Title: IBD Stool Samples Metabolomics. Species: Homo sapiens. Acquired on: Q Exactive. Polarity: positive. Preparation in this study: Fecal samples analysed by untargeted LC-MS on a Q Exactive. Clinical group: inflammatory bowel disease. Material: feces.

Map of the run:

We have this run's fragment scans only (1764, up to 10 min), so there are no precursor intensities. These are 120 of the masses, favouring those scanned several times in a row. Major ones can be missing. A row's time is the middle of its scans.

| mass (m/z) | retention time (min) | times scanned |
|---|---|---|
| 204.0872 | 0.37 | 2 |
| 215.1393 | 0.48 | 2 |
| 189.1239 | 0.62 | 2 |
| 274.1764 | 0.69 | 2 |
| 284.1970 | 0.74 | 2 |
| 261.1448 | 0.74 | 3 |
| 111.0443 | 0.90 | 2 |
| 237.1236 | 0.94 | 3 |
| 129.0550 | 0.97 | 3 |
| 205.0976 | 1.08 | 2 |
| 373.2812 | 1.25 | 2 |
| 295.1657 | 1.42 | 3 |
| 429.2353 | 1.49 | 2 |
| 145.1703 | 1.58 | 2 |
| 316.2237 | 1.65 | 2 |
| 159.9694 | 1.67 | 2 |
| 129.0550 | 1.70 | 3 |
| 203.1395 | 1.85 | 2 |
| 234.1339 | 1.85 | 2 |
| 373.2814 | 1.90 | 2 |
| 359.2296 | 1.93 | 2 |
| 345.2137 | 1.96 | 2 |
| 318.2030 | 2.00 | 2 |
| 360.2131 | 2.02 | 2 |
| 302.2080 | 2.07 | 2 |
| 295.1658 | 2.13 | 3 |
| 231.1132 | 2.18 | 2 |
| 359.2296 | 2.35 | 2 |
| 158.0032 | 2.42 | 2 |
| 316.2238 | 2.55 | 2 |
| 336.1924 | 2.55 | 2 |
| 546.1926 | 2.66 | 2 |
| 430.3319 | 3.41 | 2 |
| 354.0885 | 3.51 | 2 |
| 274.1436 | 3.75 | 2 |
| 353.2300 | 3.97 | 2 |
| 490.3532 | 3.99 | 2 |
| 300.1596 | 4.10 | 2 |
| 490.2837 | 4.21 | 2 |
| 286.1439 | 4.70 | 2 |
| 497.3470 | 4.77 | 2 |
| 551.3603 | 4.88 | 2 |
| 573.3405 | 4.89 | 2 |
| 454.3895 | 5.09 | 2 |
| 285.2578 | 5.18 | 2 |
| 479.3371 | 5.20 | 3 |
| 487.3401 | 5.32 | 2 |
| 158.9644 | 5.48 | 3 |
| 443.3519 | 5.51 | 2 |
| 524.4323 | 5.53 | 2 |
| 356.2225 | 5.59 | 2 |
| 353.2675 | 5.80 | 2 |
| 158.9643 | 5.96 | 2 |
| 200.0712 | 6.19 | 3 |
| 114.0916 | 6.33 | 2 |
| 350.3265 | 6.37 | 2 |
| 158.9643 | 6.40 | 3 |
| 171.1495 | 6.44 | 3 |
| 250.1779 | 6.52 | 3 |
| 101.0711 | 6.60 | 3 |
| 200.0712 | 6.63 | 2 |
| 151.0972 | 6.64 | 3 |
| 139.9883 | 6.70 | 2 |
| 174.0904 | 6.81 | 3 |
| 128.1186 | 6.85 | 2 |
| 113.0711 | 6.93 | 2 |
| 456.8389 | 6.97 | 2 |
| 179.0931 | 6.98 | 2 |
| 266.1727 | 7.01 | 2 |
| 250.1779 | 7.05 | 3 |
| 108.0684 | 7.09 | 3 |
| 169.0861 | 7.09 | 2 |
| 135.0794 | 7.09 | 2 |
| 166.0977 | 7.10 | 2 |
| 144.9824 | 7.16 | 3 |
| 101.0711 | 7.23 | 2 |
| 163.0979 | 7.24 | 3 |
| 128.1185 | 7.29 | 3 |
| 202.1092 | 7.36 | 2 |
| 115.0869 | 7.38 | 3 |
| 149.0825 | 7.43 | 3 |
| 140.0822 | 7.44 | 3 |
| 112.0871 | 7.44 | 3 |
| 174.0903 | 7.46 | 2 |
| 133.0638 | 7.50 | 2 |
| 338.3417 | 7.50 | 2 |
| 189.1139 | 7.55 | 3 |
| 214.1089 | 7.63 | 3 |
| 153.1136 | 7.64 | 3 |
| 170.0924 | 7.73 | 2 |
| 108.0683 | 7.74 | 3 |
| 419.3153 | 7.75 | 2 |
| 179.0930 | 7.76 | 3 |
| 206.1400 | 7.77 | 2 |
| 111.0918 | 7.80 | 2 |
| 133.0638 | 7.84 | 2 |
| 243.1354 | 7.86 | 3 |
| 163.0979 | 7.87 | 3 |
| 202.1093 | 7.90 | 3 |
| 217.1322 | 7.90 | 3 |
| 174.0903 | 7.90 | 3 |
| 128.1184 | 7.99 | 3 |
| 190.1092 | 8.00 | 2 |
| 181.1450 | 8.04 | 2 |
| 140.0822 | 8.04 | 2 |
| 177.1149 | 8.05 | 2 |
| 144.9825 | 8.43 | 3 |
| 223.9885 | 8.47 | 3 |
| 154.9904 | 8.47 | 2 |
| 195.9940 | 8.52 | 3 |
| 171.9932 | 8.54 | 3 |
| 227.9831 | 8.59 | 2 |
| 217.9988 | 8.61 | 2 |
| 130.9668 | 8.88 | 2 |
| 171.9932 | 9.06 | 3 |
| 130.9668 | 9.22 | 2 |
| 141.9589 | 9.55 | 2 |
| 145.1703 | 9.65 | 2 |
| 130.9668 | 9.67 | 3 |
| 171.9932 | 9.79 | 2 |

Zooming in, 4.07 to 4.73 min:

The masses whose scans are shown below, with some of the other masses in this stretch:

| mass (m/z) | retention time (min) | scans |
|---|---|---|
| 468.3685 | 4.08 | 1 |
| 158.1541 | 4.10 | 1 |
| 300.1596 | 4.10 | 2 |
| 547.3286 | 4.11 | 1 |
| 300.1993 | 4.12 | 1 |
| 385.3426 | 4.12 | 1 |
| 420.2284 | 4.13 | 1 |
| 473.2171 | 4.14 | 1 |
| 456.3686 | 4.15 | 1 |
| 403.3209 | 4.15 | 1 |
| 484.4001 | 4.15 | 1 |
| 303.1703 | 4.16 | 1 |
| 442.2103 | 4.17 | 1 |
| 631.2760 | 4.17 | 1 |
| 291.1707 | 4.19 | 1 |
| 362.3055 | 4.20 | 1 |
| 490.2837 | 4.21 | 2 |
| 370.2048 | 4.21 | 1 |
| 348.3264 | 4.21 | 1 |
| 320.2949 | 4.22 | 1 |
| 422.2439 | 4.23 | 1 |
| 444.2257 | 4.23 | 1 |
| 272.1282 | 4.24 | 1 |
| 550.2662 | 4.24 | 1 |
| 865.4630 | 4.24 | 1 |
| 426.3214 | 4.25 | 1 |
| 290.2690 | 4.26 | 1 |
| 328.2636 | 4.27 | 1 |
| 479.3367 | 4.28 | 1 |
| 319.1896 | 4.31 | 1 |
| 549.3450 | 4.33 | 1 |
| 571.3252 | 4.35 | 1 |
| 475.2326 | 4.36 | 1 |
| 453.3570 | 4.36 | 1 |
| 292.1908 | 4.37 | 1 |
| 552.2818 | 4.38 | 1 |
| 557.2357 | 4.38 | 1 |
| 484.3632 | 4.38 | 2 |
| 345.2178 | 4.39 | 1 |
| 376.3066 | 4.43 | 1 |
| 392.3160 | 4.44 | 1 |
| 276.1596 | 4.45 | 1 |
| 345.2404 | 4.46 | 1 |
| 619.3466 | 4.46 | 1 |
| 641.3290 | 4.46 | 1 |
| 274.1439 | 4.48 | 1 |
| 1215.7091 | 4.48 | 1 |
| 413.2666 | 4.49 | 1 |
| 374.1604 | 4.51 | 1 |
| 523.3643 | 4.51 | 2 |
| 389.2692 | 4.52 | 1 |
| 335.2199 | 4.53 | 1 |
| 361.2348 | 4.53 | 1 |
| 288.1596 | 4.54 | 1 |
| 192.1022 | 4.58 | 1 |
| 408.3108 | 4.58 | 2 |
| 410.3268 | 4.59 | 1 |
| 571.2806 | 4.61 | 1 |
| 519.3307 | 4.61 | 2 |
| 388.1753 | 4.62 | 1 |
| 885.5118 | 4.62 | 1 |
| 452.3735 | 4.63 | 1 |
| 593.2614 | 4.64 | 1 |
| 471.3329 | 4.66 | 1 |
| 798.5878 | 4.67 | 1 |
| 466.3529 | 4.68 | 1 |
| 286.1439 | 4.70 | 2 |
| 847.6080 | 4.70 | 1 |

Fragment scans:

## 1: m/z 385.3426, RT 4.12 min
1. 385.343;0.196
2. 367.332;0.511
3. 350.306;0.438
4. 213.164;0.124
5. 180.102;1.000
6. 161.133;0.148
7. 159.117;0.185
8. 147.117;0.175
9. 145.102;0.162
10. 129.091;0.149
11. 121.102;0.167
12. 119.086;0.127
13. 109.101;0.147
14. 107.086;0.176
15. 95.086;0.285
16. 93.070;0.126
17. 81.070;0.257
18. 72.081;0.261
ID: C22H45N2O3+; most likely C22H44N2O3 as [M+H]+. No structure assigned. Estimated probability 0.74.
Assigned peaks: 385.343 = precursor; 367.332 = C22H43N2O2+ (loss of H2O); 350.306 = C22H40NO2+ (loss of H2O + NH3); 180.102 = C10H14NO2+; 161.133 = C12H17+; 159.117 = C12H15+; 147.117 = C11H15+; 145.102 = C11H13+; 129.091 = C7H13O2+; 121.102 = C9H13+; 119.086 = C9H11+; 109.101 = C8H13+; 107.086 = C8H11+; 95.086 = C7H11+; 93.070 = C7H9+; 81.070 = C6H9+; 72.081 = C4H10N+

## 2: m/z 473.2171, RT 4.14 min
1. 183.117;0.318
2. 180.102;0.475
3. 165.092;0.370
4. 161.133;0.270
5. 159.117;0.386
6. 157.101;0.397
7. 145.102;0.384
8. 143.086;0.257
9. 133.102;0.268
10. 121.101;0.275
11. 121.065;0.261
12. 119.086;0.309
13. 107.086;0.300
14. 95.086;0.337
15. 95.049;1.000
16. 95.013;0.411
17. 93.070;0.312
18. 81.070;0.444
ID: Tentative composition C26H33O8+. Estimated probability 0.53.
Assigned peaks: 183.117 = C14H15+; 165.092 = C10H13O2+; 161.133 = C12H17+; 159.117 = C12H15+; 157.101 = C12H13+; 145.102 = C11H13+; 143.086 = C11H11+; 133.102 = C10H13+; 121.101 = C9H13+; 121.065 = C8H9O+; 119.086 = C9H11+; 107.086 = C8H11+; 95.086 = C7H11+; 95.049 = C6H7O+; 95.013 = C5H3O2+; 93.070 = C7H9+; 81.070 = C6H9+

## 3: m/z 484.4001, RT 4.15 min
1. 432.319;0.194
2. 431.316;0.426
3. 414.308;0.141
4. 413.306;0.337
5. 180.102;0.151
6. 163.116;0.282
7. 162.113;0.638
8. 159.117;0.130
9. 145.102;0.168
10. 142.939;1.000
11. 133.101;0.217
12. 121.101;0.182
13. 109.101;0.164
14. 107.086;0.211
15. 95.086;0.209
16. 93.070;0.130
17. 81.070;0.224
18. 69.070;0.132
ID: Tentative composition C28H54NO5+. This spectrum alone may not be enough to confirm it. Estimated probability 0.53.
Assigned peaks: 180.102 = C10H14NO2+; 162.113 = C7H16NO3+; 159.117 = C12H15+; 145.102 = C11H13+; 133.101 = C10H13+; 121.101 = C9H13+; 109.101 = C8H13+; 107.086 = C8H11+; 95.086 = C7H11+; 93.070 = C7H9+; 81.070 = C6H9+; 69.070 = C5H9+

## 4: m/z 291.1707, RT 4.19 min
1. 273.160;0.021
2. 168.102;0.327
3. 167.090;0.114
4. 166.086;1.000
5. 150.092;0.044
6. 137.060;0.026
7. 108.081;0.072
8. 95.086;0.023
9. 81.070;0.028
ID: Tentative composition C16H23N2O3+. Possibly formed in the source. Estimated probability 0.84.
Assigned peaks: 168.102 = C9H14NO2+; 166.086 = C9H12NO2+; 150.092 = C9H12NO+; 108.081 = C7H10N+

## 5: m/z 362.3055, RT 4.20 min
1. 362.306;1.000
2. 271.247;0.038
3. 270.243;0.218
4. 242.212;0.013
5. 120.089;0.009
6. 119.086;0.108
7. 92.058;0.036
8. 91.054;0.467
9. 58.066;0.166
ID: Composition C23H40NO2+; not identified further. Estimated probability 1.00.
Assigned peaks: 362.306 = precursor; 270.243 = C16H32NO2+ (loss of C7H8); 119.086 = C9H11+; 91.054 = C7H7+; 58.066 = C3H8N+

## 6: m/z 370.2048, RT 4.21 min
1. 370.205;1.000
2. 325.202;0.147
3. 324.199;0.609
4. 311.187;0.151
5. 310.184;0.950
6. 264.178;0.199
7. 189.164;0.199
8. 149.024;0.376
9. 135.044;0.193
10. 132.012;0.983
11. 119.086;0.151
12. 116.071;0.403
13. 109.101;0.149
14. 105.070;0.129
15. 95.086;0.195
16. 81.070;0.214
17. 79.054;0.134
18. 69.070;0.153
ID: C19H32NO4S+; most likely C19H31NO4S as [M+H]+. No structure assigned. Estimated probability 0.87. Likely class: Carboxylic acids and derivatives.
Assigned peaks: 370.205 = precursor; 324.199 = C18H30NO2S+ (loss of CH2O2); 310.184 = C17H28NO2S+ (loss of C2H4O2); 264.178 = C16H26NS+; 189.164 = C14H21+; 149.024 = C8H5O3+; 135.044 = C8H7O2+; 132.012 = C4H6NO2S+; 119.086 = C9H11+; 116.071 = C5H10NO2+; 109.101 = C8H13+; 105.070 = C8H9+; 95.086 = C7H11+; 81.070 = C6H9+; 79.054 = C6H7+; 69.070 = C5H9+

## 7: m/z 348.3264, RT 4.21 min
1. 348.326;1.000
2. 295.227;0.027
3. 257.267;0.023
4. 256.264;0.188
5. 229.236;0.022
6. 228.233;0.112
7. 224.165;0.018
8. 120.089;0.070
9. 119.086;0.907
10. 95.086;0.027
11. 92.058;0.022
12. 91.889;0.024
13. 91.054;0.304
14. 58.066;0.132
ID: Composition C23H42NO+; not identified further. Estimated probability 0.99. Likely class: Benzene and substituted derivatives.
Assigned peaks: 348.326 = precursor; 256.264 = C16H34NO+ (loss of C7H8); 228.233 = C14H30NO+; 119.086 = C9H11+; 91.054 = C7H7+; 58.066 = C3H8N+

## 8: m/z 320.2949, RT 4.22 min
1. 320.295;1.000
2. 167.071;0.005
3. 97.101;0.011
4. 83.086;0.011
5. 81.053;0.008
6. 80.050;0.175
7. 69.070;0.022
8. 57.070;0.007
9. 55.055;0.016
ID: C21H38NO+; most likely C21H38NO as [M]+. No structure assigned. Estimated probability 0.85. Likely class: Pyridines and derivatives.
Assigned peaks: 320.295 = precursor; 97.101 = C7H13+; 83.086 = C6H11+; 80.050 = C5H6N+; 69.070 = C5H9+; 55.055 = C4H7+
Possible structures for C21H38NO [M]+ (probability): 0.16 16-pyridin-1-ium-1-ylhexadecan-1-ol, OCCCCCCCCCCCCCCCC[n+]1ccccc1; 0.84 none of these

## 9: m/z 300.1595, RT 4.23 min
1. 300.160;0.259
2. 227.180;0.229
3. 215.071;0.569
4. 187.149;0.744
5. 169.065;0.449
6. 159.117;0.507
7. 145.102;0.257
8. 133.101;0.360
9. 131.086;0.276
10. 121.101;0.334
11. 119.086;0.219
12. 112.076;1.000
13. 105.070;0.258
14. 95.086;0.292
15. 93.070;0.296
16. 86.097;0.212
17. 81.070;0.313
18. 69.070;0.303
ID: C18H22NO3+; most likely C18H21NO3 as [M+H]+. No structure assigned. Estimated probability 0.95.
Assigned peaks: 300.160 = precursor; 215.071 = C13H11O3+ (loss of C5H11N); 187.149 = C14H19+; 169.065 = C12H9O+; 159.117 = C12H15+; 145.102 = C11H13+; 133.101 = C10H13+; 131.086 = C10H11+; 121.101 = C9H13+; 119.086 = C9H11+; 112.076 = C6H10NO+; 105.070 = C8H9+; 95.086 = C7H11+; 93.070 = C7H9+; 86.097 = C5H12N+; 81.070 = C6H9+; 69.070 = C5H9+
Possible structures for C18H21NO3 [M+H]+ (probability): 0.44 O=C(C=CC=CC=Cc1ccc(O)c(O)c1)N1CCCCC1; 0.06 O=C(CC=CC=Cc1ccc2c(c1)OCO2)N1CCCCC1; 0.50 none of these

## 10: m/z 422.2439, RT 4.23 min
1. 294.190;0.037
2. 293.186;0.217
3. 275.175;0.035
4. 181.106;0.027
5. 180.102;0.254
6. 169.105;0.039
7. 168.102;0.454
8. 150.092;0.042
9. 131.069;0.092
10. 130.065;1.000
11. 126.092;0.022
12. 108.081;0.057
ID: C25H32N3O3+; most likely C25H31N3O3 as [M+H]+. No structure assigned. Estimated probability 0.90.
Assigned peaks: 293.186 = C16H25N2O3+; 180.102 = C10H14NO2+; 168.102 = C9H14NO2+; 150.092 = C9H12NO+; 130.065 = C9H8N+; 108.081 = C7H10N+

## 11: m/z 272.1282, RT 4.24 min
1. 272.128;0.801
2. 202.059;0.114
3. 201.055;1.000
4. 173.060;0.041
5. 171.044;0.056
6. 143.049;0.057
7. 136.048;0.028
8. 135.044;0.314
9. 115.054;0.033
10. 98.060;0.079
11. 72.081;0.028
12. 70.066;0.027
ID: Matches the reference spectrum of Piperyline. Formula C16H17NO3, ion [M+H]+, structure O=C(C=CC=Cc1ccc2c(c1)OCO2)N1CCCC1.
Assigned peaks: 272.128 = precursor; 201.055 = C12H9O3+ (*C(=O)C=CC=Cc1ccc2c(c1)OCO2); 173.060 = C11H9O2+ (*C=CC=Cc1ccc2c(c1)OCO2); 171.044 = C11H7O2+; 143.049 = C10H7O+; 135.044 = C8H7O2+; 115.054 = C9H7+; 98.060 = C5H8NO+ (*C(=O)N1CCCC1)

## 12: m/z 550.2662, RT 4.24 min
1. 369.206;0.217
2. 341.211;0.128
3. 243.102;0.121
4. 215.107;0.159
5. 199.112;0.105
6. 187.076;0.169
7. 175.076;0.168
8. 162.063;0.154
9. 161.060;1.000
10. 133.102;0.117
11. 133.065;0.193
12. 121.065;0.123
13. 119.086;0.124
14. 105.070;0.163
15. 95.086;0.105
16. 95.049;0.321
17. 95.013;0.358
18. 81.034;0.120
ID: C28H40NO10+; most likely C28H36O10 as [M+NH4]+. No structure assigned. Estimated probability 0.78.
Assigned peaks: 369.206 = C23H29O4+; 341.211 = C22H29O3+; 243.102 = C15H15O3+; 215.107 = C14H15O2+; 199.112 = C14H15O+; 187.076 = C12H11O2+; 175.076 = C11H11O2+; 161.060 = C10H9O2+; 133.102 = C10H13+; 133.065 = C9H9O+; 121.065 = C8H9O+; 119.086 = C9H11+; 105.070 = C8H9+; 95.086 = C7H11+; 95.049 = C6H7O+; 95.013 = C5H3O2+; 81.034 = C5H5O+
Possible structures for C28H36O10 [M+NH4]+ (probability): 0.24 Nomilinic acid, CC(=O)OC(CC(=O)O)C1(C)C(C(C)(C)O)CC(=O)C2(C)C1CCC1(C)C(c3ccoc3)OC(=O)C3OC312; 0.03 CC(=O)OC1CC2C(C)(C)OC(=O)CC(O)C2(C)C2C(O)CC3(C)C(c4ccoc4)OC(=O)C4OC43C12C; 0.73 none of these

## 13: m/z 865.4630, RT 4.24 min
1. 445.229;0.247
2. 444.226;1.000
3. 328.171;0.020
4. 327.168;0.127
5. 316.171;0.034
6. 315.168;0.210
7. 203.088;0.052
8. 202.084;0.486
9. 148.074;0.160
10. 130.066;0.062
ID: Elutes with scan 10, and together they fit one molecule, C25H31N3O3, as [M+H]+ there and [2M+Na]+ here. The ion is then C50H62N6NaO6+.
Assigned peaks: 202.084 = C10H13NNaO2+; 148.074 = C7H11NNaO+; 130.066 = C9H8N+

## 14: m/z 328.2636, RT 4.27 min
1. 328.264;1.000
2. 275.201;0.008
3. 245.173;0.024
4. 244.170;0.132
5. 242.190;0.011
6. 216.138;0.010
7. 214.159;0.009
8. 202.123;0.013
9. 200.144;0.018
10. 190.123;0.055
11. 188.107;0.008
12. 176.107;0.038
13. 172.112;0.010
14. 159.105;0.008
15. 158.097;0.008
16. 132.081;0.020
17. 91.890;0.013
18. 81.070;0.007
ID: Composition C22H34NO+; not identified further. Estimated probability 0.99.
Assigned peaks: 328.264 = precursor; 244.170 = C16H22NO+ (loss of C6H12); 242.190 = C17H24N+ (loss of C5H10O); 216.138 = C14H18NO+; 214.159 = C15H20N+; 202.123 = C13H16NO+; 200.144 = C14H18N+; 190.123 = C12H16NO+; 188.107 = C12H14NO+; 176.107 = C11H14NO+; 172.112 = C12H14N+; 158.097 = C11H12N+; 132.081 = C9H10N+; 81.070 = C6H9+

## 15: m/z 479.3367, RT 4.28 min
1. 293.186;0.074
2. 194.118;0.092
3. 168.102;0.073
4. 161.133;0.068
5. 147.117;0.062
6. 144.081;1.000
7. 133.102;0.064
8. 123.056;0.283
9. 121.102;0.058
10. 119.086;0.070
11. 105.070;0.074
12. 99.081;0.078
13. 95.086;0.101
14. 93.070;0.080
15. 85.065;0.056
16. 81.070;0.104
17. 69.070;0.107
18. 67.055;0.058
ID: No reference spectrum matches. No confident formula. By mass alone: 161.133 C12H17+, 147.117 C11H15+, 144.081 C10H10N+, 133.102 C10H13+, 123.056 C6H7N2O+, 121.102 C9H13+, 119.086 C9H11+, 105.070 C8H9+, 99.081 C6H11O+, 95.086 C7H11+, 93.070 C7H9+, 85.065 C5H9O+, 81.070 C6H9+, 69.070 C5H9+, 67.055 C5H7+.

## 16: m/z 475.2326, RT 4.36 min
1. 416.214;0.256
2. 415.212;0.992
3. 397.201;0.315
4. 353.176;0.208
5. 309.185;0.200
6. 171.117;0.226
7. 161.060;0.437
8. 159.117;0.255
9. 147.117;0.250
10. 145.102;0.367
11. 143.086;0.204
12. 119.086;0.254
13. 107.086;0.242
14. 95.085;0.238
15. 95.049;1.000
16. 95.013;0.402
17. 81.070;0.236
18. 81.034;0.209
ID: C26H35O8+; most likely C26H34O8 as [M+H]+. No structure assigned. Estimated probability 0.93.
Assigned peaks: 415.212 = C24H31O6+ (loss of C2H4O2); 397.201 = C24H29O5+ (loss of C2H6O3); 353.176 = C22H25O4+; 309.185 = C21H25O2+; 171.117 = C13H15+; 161.060 = C10H9O2+; 159.117 = C12H15+; 147.117 = C11H15+; 145.102 = C11H13+; 143.086 = C11H11+; 119.086 = C9H11+; 107.086 = C8H11+; 95.085 = C7H11+; 95.049 = C6H7O+; 95.013 = C5H3O2+; 81.070 = C6H9+; 81.034 = C5H5O+

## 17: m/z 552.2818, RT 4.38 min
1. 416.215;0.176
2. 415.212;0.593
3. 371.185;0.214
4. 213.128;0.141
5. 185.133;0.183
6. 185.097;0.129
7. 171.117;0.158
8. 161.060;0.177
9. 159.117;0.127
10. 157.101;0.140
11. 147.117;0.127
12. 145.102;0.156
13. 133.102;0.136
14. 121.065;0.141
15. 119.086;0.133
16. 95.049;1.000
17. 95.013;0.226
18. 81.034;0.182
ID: Tentative composition C28H42NO10+. Estimated probability 0.57.
Assigned peaks: 415.212 = C24H31O6+; 371.185 = C22H27O5+; 213.128 = C15H17O+; 185.133 = C14H17+; 185.097 = C13H13O+; 171.117 = C13H15+; 161.060 = C10H9O2+; 159.117 = C12H15+; 157.101 = C12H13+; 147.117 = C11H15+; 145.102 = C11H13+; 133.102 = C10H13+; 121.065 = C8H9O+; 119.086 = C9H11+; 95.049 = C6H7O+; 95.013 = C5H3O2+; 81.034 = C5H5O+

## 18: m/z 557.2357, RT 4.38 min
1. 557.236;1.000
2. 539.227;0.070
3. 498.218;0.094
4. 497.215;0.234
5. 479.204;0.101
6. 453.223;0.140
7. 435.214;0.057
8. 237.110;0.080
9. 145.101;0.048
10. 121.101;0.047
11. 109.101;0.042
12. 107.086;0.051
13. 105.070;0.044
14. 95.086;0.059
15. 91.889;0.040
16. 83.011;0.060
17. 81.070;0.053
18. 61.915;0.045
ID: C28H38NaO10+; most likely C28H38O10 as [M+Na]+. No structure assigned. Estimated probability 0.99.
Assigned peaks: 557.236 = precursor; 539.227 = C28H36NaO9+ (loss of H2O); 497.215 = C26H34NaO8+ (loss of C2H4O2); 479.204 = C26H32NaO7+ (loss of C2H6O3); 435.214 = C25H32NaO5+; 237.110 = C11H18NaO4+; 145.101 = C11H13+; 121.101 = C9H13+; 109.101 = C8H13+; 107.086 = C8H11+; 105.070 = C8H9+; 95.086 = C7H11+; 83.011 = C2H4NaO2+; 81.070 = C6H9+

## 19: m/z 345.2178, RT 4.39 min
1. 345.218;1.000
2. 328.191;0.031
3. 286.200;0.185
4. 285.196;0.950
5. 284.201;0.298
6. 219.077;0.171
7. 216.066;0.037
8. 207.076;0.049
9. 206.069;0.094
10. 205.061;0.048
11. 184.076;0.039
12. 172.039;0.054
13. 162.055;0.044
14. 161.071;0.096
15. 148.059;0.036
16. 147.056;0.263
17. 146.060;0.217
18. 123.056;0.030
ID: C20H29N2O3+; most likely C20H28N2O3 as [M+H]+. No structure assigned. Estimated probability 0.86.
Assigned peaks: 345.218 = precursor; 285.196 = C18H25N2O+ (loss of C2H4O2); 284.201 = C19H26NO+ (loss of CH3NO2); 219.077 = C11H11N2O3+; 207.076 = C10H11N2O3+; 205.061 = C10H9N2O3+; 184.076 = C12H10NO+; 172.039 = C10H6NO2+; 162.055 = C9H8NO2+; 161.071 = C9H9N2O+; 147.056 = C8H7N2O+; 146.060 = C9H8NO+

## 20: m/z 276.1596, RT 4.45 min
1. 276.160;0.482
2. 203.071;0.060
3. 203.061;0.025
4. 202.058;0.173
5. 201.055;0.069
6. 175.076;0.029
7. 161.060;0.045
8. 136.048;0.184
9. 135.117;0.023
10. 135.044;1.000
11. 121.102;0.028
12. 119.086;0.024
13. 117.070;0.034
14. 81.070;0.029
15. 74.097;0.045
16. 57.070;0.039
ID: Composition C16H22NO3+; not identified further. Estimated probability 1.00. Likely class: Benzodioxoles.
Assigned peaks: 276.160 = precursor; 203.071 = C12H11O3+ (loss of C4H11N); 161.060 = C10H9O2+; 135.044 = C8H7O2+; 74.097 = C4H12N+

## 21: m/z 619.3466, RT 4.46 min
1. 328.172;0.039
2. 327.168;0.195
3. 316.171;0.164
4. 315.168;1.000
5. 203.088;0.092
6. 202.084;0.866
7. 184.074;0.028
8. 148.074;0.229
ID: Likely Stercobilinogen, CCC1C(=O)NC(Cc2[nH]c(Cc3[nH]c(CC4NC(=O)C(C)C4CC)c(C)c3CCC(=O)O)c(CCC(=O)O)c2C)C1C (C33H48N4O6, [M+Na]+). Estimated probability 0.77.
Assigned peaks: 202.084 = C10H13NNaO2+; 148.074 = C7H11NNaO+
Possible structures for C33H48N4O6 [M+Na]+ (probability): 0.77 Stercobilinogen, CCC1C(=O)NC(Cc2[nH]c(Cc3[nH]c(CC4NC(=O)C(C)C4CC)c(C)c3CCC(=O)O)c(CCC(=O)O)c2C)C1C; 0.23 none of these

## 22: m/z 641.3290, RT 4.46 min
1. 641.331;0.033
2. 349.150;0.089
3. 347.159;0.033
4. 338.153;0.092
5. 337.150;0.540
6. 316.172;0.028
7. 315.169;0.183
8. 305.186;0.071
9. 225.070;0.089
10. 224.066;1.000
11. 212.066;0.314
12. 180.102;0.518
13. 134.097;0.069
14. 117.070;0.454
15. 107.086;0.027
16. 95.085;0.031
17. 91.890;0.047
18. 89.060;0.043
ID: Comes out with scan 21, and together they fit one molecule, C33H48N4O6, as [M+Na]+ there and [M+2Na-H]+ here. Without that clue: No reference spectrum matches. No confident formula. By mass alone: 134.097 C9H12N+, 117.070 C9H9+.

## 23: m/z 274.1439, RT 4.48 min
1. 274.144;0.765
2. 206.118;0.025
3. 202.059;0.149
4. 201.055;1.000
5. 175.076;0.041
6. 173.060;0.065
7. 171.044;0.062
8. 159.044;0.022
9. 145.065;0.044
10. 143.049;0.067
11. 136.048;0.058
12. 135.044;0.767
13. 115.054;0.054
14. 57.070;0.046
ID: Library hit: Piperlonguminine; C16H19NO3; [M+H]+; CC(C)CNC(=O)C=CC=Cc1ccc2c(c1)OCO2. Class: Organoheterocyclic compounds / Benzodioxoles.
Assigned peaks: 274.144 = precursor; 206.118 = C12H16NO2+ (loss of C4H4O); 201.055 = C12H9O3+ (*C(=O)C=CC=Cc1ccc2c(c1)OCO2); 175.076 = C11H11O2+ (*C=CC=Cc1ccc2c(c1)OCO2); 173.060 = C11H9O2+ (*C=CC=Cc1ccc2c(c1)OCO2); 171.044 = C11H7O2+; 159.044 = C10H7O2+; 145.065 = C10H9O+; 143.049 = C10H7O+; 135.044 = C8H7O2+; 115.054 = C9H7+; 57.070 = C4H9+ (*CC(C)C)

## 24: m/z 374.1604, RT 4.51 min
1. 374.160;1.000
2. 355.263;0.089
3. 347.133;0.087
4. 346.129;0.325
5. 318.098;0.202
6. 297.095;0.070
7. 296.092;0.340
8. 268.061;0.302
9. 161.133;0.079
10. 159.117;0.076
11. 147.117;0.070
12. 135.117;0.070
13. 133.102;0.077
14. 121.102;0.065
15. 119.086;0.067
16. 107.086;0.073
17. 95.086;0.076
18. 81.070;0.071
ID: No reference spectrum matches. Candidate ion formulas, none certain: C20H24NO6+, score 0.44. Neutral losses: C2H4 to 346.129, C4H8 to 318.098. By mass alone: 161.133 C12H17+, 159.117 C12H15+, 147.117 C11H15+, 135.117 C10H15+, 133.102 C10H13+, 121.102 C9H13+, 119.086 C9H11+, 107.086 C8H11+, 95.086 C7H11+, 81.070 C6H9+.

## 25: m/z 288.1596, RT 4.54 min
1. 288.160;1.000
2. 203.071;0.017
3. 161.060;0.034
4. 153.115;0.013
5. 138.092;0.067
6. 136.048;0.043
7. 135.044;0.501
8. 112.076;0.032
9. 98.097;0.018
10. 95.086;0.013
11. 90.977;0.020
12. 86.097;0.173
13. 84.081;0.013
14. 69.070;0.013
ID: [M+H]+ of Piperanine (C17H21NO3); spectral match. O=C(C=CCCc1ccc2c(c1)OCO2)N1CCCCC1.
Assigned peaks: 288.160 = precursor; 203.071 = C12H11O3+ (*C(=O)C=CCCc1ccc2c(c1)OCO2); 161.060 = C10H9O2+; 138.092 = C8H12NO+ (*C=CC(=O)N1CCCCC1); 135.044 = C8H7O2+ methylenedioxybenzyl or methoxybenzoyl; 112.076 = C6H10NO+ (*C(=O)N1CCCCC1); 98.097 = C6H12N+; 86.097 = C5H12N+ (*N1CCCCC1); 84.081 = C5H10N+ tetrahydropyridinium (piperidine type); 69.070 = C5H9+

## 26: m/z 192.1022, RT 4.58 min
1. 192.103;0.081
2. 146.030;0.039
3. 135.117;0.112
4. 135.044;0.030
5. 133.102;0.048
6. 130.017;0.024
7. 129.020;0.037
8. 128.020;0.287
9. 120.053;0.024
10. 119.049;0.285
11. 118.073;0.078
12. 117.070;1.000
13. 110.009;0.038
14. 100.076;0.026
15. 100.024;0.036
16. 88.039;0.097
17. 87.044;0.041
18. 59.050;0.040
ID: Tentative composition C11H14NO2+. Estimated probability 0.76.
Assigned peaks: 192.103 = precursor; 133.102 = C10H13+ (loss of CHNO2); 119.049 = C8H7O+ (loss of C3H7NO); 117.070 = C9H9+ (loss of C2H5NO2); 88.039 = C3H6NO2+; 87.044 = C4H7O2+

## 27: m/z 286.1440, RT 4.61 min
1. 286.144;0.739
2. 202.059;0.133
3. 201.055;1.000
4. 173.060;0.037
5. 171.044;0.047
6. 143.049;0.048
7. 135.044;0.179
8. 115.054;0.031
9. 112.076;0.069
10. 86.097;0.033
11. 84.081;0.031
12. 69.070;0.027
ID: Level 2: Piperine | C17H19NO3 | [M+H]+ | O=C(C=CC=Cc1ccc2c(c1)OCO2)N1CCCCC1. Belongs to Alkaloids and derivatives.
Assigned peaks: 286.144 = precursor; 201.055 = C12H9O3+ (*C(=O)C=CC=Cc1ccc2c(c1)OCO2); 173.060 = C11H9O2+ (*C=CC=Cc1ccc2c(c1)OCO2); 171.044 = C11H7O2+; 143.049 = C10H7O+; 135.044 = C8H7O2+; 115.054 = C9H7+; 112.076 = C6H10NO+ (*C(=O)N1CCCCC1); 86.097 = C5H12N+ (*N1CCCCC1); 84.081 = C5H10N+ tetrahydropyridinium (piperidine type); 69.070 = C5H9+

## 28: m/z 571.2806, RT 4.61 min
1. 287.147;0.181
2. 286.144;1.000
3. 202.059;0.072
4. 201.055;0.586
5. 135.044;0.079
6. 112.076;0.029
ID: Elutes with scan 27, and together they fit one molecule, C17H19NO3, as [M+H]+ there and [2M+H]+ here. The ion is then C34H39N2O6+.
Assigned peaks: 286.144 = C17H20NO3+; 201.055 = C12H9O3+; 135.044 = C8H7O2+

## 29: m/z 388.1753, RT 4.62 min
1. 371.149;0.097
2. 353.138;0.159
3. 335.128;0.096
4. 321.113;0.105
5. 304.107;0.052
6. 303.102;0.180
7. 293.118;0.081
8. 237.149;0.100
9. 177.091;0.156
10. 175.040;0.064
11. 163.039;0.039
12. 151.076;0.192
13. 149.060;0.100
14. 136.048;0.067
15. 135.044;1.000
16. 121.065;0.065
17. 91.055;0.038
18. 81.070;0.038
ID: [M+NH4]+ of C21H22O6; best candidate, uncertain: Kusunokinin, COc1ccc(CC2COC(=O)C2Cc2ccc3c(c2)OCO3)cc1OC. Estimated probability 0.51. Likely class: Furanoid lignans.
Assigned peaks: 371.149 = C21H23O6+ (loss of NH3); 353.138 = C21H21O5+ (loss of H2O + NH3); 335.128 = C21H19O4+ (loss of 2 H2O + NH3); 321.113 = C20H17O4+; 303.102 = C20H15O3+; 293.118 = C19H17O3+; 237.149 = C14H21O3+; 177.091 = C11H13O2+; 175.040 = C10H7O3+; 151.076 = C9H11O2+; 149.060 = C9H9O2+; 135.044 = C8H7O2+; 121.065 = C8H9O+
Possible structures for C21H22O6 [M+NH4]+ (probability): 0.51 Kusunokinin, COc1ccc(CC2COC(=O)C2Cc2ccc3c(c2)OCO3)cc1OC; 0.49 none of these

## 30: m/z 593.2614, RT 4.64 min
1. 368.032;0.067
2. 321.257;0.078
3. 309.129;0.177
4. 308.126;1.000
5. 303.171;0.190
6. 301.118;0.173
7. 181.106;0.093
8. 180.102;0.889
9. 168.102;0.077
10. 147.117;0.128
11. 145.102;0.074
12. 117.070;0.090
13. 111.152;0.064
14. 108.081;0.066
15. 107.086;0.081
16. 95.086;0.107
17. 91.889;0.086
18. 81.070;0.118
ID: Comes out with scan 27, and the two masses fit one molecule, C17H19NO3, as [M+H]+ there and [2M+Na]+ here. That would make the ion C34H38N2NaO6+.
Assigned peaks: 308.126 = C17H19NNaO3+; 303.171 = C17H23N2O3+; 301.118 = C16H17N2O4+; 180.102 = C10H14NO2+; 168.102 = C9H14NO2+; 147.117 = C11H15+; 145.102 = C11H13+; 117.070 = C9H9+; 108.081 = C7H10N+; 107.086 = C8H11+; 95.086 = C7H11+; 81.070 = C6H9+

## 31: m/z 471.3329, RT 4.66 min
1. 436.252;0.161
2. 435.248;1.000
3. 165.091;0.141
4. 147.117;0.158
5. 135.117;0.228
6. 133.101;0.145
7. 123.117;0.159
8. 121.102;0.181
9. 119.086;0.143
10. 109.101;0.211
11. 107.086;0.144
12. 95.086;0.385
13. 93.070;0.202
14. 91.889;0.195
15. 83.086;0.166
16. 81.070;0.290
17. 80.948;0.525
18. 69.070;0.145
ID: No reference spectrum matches. No confident formula. By mass alone: 165.091 C10H13O2+, 147.117 C11H15+, 135.117 C10H15+, 133.101 C10H13+, 123.117 C9H15+, 121.102 C9H13+, 119.086 C9H11+, 109.101 C8H13+, 107.086 C8H11+, 95.086 C7H11+, 93.070 C7H9+, 83.086 C6H11+, 81.070 C6H9+, 69.070 C5H9+.

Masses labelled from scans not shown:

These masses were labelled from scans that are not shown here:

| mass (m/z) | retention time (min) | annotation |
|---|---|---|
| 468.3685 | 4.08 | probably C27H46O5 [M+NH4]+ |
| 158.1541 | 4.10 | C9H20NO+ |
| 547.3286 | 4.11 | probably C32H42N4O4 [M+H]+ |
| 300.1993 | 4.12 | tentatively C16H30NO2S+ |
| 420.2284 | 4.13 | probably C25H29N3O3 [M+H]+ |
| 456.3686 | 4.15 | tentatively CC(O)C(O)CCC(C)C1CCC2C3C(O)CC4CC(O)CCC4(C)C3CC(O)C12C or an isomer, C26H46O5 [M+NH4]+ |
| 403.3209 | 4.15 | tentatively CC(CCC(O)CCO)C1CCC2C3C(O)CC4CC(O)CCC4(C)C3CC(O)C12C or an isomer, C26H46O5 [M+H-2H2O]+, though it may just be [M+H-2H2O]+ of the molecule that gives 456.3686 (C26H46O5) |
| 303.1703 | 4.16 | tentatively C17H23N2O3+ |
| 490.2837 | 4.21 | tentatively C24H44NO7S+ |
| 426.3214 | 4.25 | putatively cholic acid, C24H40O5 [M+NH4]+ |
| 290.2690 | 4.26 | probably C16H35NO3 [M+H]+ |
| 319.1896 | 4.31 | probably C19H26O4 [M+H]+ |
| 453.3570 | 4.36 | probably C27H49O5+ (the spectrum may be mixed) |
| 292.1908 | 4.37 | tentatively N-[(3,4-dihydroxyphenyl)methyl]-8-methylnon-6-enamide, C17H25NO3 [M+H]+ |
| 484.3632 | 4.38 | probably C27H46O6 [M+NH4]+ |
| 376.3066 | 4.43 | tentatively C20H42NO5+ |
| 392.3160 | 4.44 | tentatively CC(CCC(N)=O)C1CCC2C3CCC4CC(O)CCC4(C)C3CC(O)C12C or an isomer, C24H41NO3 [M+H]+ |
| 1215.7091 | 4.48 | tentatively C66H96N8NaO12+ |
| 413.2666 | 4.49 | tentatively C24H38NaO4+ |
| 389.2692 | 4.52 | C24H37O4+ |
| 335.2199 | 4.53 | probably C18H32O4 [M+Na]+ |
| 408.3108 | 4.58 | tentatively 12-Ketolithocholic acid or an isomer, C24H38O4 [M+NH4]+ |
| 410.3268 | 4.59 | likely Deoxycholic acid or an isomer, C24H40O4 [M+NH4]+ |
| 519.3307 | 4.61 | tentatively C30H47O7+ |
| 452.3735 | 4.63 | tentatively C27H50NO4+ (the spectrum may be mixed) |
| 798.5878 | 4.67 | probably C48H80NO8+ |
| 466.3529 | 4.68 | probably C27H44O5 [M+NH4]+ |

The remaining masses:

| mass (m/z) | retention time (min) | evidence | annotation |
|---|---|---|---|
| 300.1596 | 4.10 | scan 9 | probably C18H21NO3 [M+H]+ |
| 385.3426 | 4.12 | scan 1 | probably C22H44N2O3 [M+H]+ |
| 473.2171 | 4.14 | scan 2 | tentatively C26H33O8+ |
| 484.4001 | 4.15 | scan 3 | tentatively C28H54NO5+ |
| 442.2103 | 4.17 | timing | probably [M+Na]+ of the molecule that gives 420.2284 (C25H29N3O3) |
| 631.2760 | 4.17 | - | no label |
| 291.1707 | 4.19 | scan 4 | tentatively C16H23N2O3+ |
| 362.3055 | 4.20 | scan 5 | C23H40NO2+ |
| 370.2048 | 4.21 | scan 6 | probably C19H31NO4S [M+H]+ |
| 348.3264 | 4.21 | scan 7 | C23H42NO+ |
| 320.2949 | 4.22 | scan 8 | probably C21H38NO [M]+ |
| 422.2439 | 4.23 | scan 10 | probably C25H31N3O3 [M+H]+ |
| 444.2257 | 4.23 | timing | probably [M+Na]+ of the molecule that gives 422.2439 (C25H31N3O3) |
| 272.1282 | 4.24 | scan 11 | putatively Piperyline, C16H17NO3 [M+H]+ |
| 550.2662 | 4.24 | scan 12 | probably C28H36O10 [M+NH4]+ |
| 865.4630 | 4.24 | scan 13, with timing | probably [2M+Na]+ of the molecule that gives 422.2439 (C25H31N3O3) |
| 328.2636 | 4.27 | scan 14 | C22H34NO+ |
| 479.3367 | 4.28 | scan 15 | no label |
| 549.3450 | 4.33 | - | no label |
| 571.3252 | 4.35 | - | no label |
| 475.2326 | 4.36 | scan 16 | probably C26H34O8 [M+H]+ |
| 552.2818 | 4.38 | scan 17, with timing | probably [M+NH4]+ of the molecule that gives 557.2357 (C28H38O10) |
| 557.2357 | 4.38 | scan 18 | probably C28H38O10 [M+Na]+ |
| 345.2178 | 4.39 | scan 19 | probably C20H28N2O3 [M+H]+ |
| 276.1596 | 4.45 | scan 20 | C16H22NO3+ |
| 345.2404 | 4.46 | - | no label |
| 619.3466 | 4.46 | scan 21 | likely Stercobilinogen, C33H48N4O6 [M+Na]+ |
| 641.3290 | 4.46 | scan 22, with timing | probably [M+2Na-H]+ of the molecule that gives 619.3466 (likely Stercobilinogen) |
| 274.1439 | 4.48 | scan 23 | putatively Piperlonguminine, C16H19NO3 [M+H]+ |
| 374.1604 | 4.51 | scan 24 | no label |
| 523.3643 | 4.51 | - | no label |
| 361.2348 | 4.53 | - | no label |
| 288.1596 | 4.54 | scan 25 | putatively Piperanine, C17H21NO3 [M+H]+ |
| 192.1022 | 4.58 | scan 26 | tentatively C11H14NO2+ |
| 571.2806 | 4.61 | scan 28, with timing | probably [2M+H]+ of the molecule that gives 286.1439 (putatively Piperine) |
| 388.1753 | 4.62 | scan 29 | tentatively Kusunokinin, C21H22O6 [M+NH4]+ |
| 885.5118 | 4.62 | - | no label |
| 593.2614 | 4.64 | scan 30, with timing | probably [2M+Na]+ of the molecule that gives 286.1439 (putatively Piperine) |
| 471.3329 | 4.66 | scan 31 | no label |
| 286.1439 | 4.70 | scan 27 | putatively Piperine, C17H19NO3 [M+H]+ |
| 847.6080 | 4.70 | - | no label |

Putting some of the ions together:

- At 4.13 min, 2 masses probably come from one molecule, C25H29N3O3: 420.2284 [M+H]+ and 442.2103 [M+Na]+.
- At 4.23 min, 3 masses probably come from one molecule, C25H31N3O3: 422.2439 [M+H]+, 444.2257 [M+Na]+ and 865.4630 [2M+Na]+.
- At 4.38 min, 2 masses probably come from one molecule, C28H38O10: 557.2357 [M+Na]+ and 552.2818 [M+NH4]+.
- At 4.46 min, 2 masses probably come from one molecule, likely Stercobilinogen (C33H48N4O6): 619.3466 [M+Na]+ and 641.3290 [M+2Na-H]+.
- At 4.70 min, 3 masses probably come from one molecule, putatively Piperine (C17H19NO3): 286.1439 [M+H]+, 571.2806 [2M+H]+ and 593.2614 [2M+Na]+.